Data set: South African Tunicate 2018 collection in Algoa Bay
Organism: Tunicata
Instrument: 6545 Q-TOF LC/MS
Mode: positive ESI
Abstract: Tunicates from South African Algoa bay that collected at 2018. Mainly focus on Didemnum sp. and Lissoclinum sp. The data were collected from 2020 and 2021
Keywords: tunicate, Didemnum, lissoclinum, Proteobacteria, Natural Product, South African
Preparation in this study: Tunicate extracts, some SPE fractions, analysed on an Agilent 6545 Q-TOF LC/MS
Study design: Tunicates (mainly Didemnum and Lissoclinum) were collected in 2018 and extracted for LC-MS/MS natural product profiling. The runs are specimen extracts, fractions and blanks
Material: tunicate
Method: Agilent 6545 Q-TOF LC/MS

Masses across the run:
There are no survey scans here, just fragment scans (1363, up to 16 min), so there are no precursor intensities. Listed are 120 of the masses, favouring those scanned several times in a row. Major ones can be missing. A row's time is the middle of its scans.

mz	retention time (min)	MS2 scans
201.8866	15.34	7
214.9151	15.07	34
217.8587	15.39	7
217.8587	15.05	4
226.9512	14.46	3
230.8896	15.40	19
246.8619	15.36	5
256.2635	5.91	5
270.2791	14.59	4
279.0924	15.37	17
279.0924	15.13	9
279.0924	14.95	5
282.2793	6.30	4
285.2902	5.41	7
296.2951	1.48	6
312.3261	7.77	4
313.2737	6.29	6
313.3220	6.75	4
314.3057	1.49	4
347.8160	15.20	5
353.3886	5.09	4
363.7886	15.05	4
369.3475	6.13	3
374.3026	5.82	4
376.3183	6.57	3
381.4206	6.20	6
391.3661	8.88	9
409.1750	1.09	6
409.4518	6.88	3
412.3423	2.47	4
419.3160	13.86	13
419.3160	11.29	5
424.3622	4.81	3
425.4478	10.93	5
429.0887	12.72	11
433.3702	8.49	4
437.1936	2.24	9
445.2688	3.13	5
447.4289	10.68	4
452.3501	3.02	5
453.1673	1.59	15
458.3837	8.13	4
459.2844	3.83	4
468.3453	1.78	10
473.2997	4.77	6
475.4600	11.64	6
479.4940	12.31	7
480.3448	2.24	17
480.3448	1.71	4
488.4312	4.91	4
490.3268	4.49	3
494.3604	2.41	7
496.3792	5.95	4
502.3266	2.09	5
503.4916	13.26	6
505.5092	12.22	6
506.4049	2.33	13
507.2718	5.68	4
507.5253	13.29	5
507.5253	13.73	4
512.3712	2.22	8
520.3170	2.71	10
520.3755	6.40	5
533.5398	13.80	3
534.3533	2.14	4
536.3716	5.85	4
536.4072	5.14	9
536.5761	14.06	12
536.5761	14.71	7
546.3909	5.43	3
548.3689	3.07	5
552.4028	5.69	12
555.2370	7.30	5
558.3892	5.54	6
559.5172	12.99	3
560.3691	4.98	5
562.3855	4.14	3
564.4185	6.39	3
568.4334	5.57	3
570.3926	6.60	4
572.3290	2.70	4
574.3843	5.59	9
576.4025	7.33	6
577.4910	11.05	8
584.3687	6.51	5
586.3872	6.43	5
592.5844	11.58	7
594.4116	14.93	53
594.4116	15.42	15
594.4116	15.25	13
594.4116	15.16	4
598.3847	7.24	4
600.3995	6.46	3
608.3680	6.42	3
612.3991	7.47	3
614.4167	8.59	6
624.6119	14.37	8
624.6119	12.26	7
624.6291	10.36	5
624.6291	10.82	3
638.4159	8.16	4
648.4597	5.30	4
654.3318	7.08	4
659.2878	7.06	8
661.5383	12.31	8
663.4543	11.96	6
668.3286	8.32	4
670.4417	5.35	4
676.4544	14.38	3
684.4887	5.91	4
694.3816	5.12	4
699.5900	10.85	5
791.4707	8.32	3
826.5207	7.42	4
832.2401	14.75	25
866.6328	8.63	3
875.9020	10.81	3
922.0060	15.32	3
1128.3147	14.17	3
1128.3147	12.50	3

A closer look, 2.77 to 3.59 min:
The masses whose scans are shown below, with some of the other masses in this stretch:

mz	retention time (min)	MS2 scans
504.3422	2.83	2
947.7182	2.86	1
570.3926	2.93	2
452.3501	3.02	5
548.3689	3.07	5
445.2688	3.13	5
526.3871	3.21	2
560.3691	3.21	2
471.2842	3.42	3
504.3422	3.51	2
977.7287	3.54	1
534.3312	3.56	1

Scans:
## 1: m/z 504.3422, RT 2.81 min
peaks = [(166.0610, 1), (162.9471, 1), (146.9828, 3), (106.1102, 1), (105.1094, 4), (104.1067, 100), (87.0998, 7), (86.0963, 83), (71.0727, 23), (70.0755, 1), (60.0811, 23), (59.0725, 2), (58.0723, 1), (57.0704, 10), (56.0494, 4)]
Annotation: Probably LPC O-16:0, C24H52NO6P, as [M+Na]+. Confidence 0.74.
Fragment ions: 57.0704: C4H9+; 60.0811: C3H10N+; 86.0963: C5H12N+; 104.1067: C5H14NO+

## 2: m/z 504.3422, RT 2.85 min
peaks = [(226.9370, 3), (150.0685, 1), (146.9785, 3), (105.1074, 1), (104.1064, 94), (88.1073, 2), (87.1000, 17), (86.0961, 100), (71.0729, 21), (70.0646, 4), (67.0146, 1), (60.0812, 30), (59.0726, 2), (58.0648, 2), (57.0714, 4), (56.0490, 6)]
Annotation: Probably LPC O-16:0, C24H52NO6P, as [M+Na]+. Confidence 0.74.
Fragment ions: 56.0490: C3H6N+; 60.0812: C3H10N+; 70.0646: C4H8N+; 86.0961: C5H12N+; 104.1064: C5H14NO+

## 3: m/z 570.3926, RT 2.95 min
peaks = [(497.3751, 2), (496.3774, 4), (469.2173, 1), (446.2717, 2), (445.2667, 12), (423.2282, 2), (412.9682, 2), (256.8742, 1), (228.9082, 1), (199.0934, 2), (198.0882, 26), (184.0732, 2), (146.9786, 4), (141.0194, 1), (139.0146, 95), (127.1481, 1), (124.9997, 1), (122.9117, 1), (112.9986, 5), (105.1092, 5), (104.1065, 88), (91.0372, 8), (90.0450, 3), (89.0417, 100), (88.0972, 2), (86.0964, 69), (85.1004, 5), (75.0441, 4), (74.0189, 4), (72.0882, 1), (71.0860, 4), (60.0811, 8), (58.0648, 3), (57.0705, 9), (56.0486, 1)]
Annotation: Low-mass fragments fit 104.1065 C5H14NO+, 86.0964 C5H12N+, 85.1004 C6H13+, 60.0811 C3H10N+, 57.0705 C4H9+. Possible markers: 104.1065 (choline). No formula scored well. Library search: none.

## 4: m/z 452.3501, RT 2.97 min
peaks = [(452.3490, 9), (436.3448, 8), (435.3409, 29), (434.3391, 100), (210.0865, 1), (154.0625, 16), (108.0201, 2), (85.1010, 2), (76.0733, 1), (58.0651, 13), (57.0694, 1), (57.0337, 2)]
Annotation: Neutral losses: H2O to 434.3391. Ranked ion formulas (unconfirmed): C25H46N3O4+ 0.66; C23H51NO5P+ 0.16; C28H47NNaO2+ 0.09. The first would be C25H45N3O4 as [M+H]+. Under C25H46N3O4+: fragments: 434.3391 C25H44N3O3+, 58.0651 C3H8N+. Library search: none.

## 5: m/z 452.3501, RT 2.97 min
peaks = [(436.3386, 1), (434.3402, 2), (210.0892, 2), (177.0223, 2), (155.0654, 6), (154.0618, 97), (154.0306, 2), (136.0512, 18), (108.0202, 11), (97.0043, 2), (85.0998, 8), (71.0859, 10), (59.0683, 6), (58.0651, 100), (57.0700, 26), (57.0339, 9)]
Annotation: Ranked ion formulas (unconfirmed): C23H51NO5P+ 0.61; C25H46N3O4+ 0.10. The first would be C23H50NO5P as [M+H]+. Under C23H51NO5P+: fragment formulas: 154.0618 C4H13NO3P+, 71.0859 C5H11+, 58.0651 C3H8N+, 57.0700 C4H9+, 57.0339 C3H5O+. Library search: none.

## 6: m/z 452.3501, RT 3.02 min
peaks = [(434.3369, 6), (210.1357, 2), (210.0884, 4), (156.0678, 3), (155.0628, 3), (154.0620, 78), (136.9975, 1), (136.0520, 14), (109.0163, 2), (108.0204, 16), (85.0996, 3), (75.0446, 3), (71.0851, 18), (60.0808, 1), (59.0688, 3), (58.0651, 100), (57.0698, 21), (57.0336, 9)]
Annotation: Ranked ion formulas (unconfirmed): C23H51NO5P+ 0.57; C25H46N3O4+ 0.09. The first would be C23H50NO5P as [M+H]+. Under C23H51NO5P+: fragments: 434.3369 C23H49NO4P+, 210.0884 C7H17NO4P+, 154.0620 C4H13NO3P+, 71.0851 C5H11+, 58.0651 C3H8N+, 57.0698 C4H9+, 57.0336 C3H5O+. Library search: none.

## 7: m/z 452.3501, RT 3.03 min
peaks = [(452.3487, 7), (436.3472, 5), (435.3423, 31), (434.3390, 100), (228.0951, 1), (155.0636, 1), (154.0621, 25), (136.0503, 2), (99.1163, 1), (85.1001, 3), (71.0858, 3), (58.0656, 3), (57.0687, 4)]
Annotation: Neutral losses: H2O to 434.3390. Ranked ion formulas (unconfirmed): C25H46N3O4+ 0.70. The first would be C25H45N3O4 as [M+H]+. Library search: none.

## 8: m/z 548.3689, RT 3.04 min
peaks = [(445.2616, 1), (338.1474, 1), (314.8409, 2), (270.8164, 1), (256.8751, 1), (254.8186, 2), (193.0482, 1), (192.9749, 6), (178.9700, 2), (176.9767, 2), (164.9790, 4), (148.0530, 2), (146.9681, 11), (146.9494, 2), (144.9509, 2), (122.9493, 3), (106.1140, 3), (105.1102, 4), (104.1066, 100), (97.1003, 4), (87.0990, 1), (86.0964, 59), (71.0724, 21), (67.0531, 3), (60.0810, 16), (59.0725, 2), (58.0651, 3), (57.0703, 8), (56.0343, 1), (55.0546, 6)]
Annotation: Low-mass fragments fit 104.1066 C5H14NO+, 86.0964 C5H12N+, 60.0810 C3H10N+, 57.0703 C4H9+, 55.0546 C4H7+. Possible markers: 104.1066 (choline), 86.0964 (leucine or isoleucine immonium). Ranked ion formulas (unconfirmed): C26H56NNaO7P+ 0.19. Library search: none.

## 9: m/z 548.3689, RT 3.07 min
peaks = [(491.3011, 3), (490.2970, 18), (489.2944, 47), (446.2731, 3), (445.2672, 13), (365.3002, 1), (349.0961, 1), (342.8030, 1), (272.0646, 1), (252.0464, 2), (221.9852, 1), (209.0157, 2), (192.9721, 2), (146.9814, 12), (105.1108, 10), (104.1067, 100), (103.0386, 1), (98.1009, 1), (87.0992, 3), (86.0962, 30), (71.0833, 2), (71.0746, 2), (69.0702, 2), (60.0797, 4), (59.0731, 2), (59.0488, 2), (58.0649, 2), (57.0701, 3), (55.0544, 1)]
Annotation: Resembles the [M+Na]+ spectrum of LPC 20:0 (m/z 574.3843); the precursor differs by -C2H2. (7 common, 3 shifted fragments) Likely C26H56NO7P, observed as [M+Na]+. Likely change: C2H2 fewer. The scaffold is a hypothesis.
Fragment ions: 57.0701: C4H9+; 60.0797: C3H10N+; 69.0702: C5H9+; 86.0962: C5H12N+; 104.1067: C5H14NO+; 146.9814: C2H5NaO4P+; 445.2672: C21H43NaO6P+; 489.2944: C23H47NaO7P+ (C3H9N lost)

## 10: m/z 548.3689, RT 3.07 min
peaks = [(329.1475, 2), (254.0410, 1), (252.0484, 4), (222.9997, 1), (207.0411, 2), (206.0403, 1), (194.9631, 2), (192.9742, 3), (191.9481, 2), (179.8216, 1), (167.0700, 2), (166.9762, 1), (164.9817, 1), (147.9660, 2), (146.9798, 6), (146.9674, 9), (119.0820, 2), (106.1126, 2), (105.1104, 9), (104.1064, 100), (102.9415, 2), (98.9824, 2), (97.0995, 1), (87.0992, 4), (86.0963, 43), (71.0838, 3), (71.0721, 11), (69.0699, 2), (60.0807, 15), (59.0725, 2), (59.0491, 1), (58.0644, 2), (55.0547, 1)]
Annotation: Low-mass fragments fit 104.1064 C5H14NO+, 86.0963 C5H12N+, 60.0807 C3H10N+. Possible markers: 104.1064 (choline), 86.0963 (leucine or isoleucine immonium). Ranked ion formulas (unconfirmed): C30H50N3O6+ 0.10. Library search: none.

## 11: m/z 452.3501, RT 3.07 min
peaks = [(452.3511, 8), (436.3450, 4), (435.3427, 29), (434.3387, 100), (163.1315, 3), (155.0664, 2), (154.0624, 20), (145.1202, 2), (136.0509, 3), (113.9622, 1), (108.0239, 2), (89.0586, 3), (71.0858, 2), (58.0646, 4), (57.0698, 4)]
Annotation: Neutral losses: H2O to 434.3387. Ranked ion formulas (unconfirmed): C23H51NO5P+ 0.39; C25H46N3O4+ 0.18. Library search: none.

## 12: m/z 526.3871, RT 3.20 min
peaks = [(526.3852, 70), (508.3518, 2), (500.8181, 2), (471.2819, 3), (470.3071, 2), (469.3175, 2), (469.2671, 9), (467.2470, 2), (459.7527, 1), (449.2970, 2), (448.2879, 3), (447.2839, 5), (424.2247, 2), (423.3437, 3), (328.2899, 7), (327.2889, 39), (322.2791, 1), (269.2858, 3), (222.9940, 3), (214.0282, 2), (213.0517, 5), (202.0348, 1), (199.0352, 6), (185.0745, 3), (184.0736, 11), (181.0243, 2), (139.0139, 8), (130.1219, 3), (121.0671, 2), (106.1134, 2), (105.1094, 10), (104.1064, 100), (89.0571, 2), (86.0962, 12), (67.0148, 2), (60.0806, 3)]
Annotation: Ion C26H57NO7P+, likely [M+H]+ of C26H56NO7P; structure open. Confidence 0.80. Class: Glycerophospholipids.
Ranked candidates for C26H56NO7P [M+H]+: CCCCCCCCCCCCCCC(CCOCC(O)COP(=O)([O-])OCC[N+](C)(C)C)OC: 0.17; 1-O-(1-hydroxyoctadecyl)-glycero-3-phosphocholine, CCCCCCCCCCCCCCCCCC(O)OCC(O)COP(=O)([O-])OCC[N+](C)(C)C: 0.08; CCCCCCCCCCCCCCCCCCC(OP(=O)([O-])OCC[N+](C)(C)C)C(CO)OO: 0.06; none of these: 0.69
Fragment ions: 86.0962: C5H12N+; 104.1064: C5H14NO+; 184.0736: C5H15NO4P+; 199.0352: C5H12O6P+; 213.0517: C6H14O6P+; 327.2889: C20H39O3+; 526.3852: C26H57NO7P+ precursor

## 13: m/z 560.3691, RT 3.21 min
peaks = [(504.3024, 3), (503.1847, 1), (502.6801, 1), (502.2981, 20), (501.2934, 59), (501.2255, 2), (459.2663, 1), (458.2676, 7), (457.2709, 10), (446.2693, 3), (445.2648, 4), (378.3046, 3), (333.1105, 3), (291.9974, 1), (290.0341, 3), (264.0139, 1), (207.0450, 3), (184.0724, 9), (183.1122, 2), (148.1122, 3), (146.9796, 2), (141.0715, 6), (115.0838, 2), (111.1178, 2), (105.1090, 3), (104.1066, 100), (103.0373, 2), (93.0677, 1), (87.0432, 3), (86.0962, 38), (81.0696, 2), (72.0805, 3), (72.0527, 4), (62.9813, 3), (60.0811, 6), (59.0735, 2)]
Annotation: Probably LPC 19:0, C27H56NO7P, as [M+Na]+. Confidence 0.84.
Fragment ions: 60.0811: C3H10N+; 86.0962: C5H12N+; 104.1066: C5H14NO+; 501.2934: C24H47NaO7P+ (C3H9N lost)

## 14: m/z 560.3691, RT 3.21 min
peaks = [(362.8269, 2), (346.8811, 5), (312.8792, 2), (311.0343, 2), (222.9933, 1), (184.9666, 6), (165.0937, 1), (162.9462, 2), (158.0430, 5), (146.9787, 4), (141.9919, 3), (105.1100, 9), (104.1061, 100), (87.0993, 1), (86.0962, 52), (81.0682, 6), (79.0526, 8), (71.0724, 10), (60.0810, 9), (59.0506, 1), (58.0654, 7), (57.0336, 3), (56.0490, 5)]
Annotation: Ion C27H56NNaO7P+, likely [M+Na]+ of C27H56NO7P; structure open. Confidence 0.83. Class: Glycerophospholipids.
Fragment ions: 56.0490: C3H6N+; 58.0654: C3H8N+; 60.0810: C3H10N+; 86.0962: C5H12N+; 104.1061: C5H14NO+

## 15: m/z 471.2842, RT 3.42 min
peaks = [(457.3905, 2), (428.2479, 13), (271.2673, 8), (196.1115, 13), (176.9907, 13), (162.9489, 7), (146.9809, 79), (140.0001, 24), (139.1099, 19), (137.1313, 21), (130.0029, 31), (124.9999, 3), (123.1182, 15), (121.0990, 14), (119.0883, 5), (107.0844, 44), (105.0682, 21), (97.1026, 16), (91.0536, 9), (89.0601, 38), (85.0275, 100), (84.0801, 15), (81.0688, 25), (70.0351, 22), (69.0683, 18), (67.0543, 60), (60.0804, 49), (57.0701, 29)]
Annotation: Low-mass fragments fit 137.1313 C10H17+, 107.0844 C8H11+, 91.0536 C7H7+, 89.0601 C4H9O2+, 85.0275 C4H5O2+, 84.0801 C5H10N+, 81.0688 C6H9+, 67.0543 C5H7+, 60.0804 C3H10N+, 57.0701 C4H9+. Possible markers: 89.0601 (polyethylene glycol unit), 85.0275 (the acylcarnitine marker). No formula scored well. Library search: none.

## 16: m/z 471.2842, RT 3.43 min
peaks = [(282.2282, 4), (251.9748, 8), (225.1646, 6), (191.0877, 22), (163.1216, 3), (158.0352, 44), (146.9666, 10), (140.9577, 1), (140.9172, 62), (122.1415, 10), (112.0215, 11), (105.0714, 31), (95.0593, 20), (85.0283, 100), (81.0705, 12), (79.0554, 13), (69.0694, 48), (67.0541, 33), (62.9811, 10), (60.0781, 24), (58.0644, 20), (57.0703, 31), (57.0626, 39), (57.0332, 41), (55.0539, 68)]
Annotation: Tentative composition C23H45NaO6P+. This ion alone may not settle the call. Confidence 0.59.
Fragment ions: 55.0539: C4H7+; 57.0332: C3H5O+; 57.0703: C4H9+; 67.0541: C5H7+; 69.0694: C5H9+; 81.0705: C6H9+; 85.0283: C4H5O2+

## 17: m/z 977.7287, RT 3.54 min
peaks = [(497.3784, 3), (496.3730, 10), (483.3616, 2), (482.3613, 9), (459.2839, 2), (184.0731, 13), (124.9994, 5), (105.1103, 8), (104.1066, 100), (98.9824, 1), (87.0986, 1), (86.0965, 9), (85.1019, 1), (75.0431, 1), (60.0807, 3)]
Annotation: Low-mass fragments fit 104.1066 C5H14NO+, 86.0965 C5H12N+. Possible markers: 104.1066 (choline). No formula scored well. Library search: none.

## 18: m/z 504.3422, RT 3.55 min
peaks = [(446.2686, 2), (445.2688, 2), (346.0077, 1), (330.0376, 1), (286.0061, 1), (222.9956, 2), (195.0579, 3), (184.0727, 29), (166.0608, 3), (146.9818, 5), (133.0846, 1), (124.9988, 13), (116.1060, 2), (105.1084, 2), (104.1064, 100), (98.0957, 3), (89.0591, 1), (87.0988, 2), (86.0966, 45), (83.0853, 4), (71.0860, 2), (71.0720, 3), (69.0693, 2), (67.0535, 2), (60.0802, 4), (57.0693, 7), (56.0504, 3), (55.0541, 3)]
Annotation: Probably LPC O-16:0, C24H52NO6P, as [M+Na]+. Confidence 0.72.
Fragment ions: 57.0693: C4H9+; 60.0802: C3H10N+; 86.0966: C5H12N+; 104.1064: C5H14NO+; 146.9818: C2H5NaO4P+

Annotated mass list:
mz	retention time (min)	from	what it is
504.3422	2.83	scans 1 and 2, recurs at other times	likely LPC O-16:0, C24H52NO6P [M+Na]+ (perhaps background, or a peak's tail)
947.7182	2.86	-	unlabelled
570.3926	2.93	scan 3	unlabelled
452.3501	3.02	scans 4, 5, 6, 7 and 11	unlabelled
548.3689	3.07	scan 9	probably C26H56NO7P [M+Na]+
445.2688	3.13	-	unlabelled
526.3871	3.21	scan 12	probably C26H56NO7P [M+H]+
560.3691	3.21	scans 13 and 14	likely LPC 19:0, C27H56NO7P [M+Na]+
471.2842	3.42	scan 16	tentatively C23H45NaO6P+
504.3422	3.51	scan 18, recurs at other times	likely LPC O-16:0, C24H52NO6P [M+Na]+ (perhaps background, or a peak's tail)
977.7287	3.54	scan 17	unlabelled
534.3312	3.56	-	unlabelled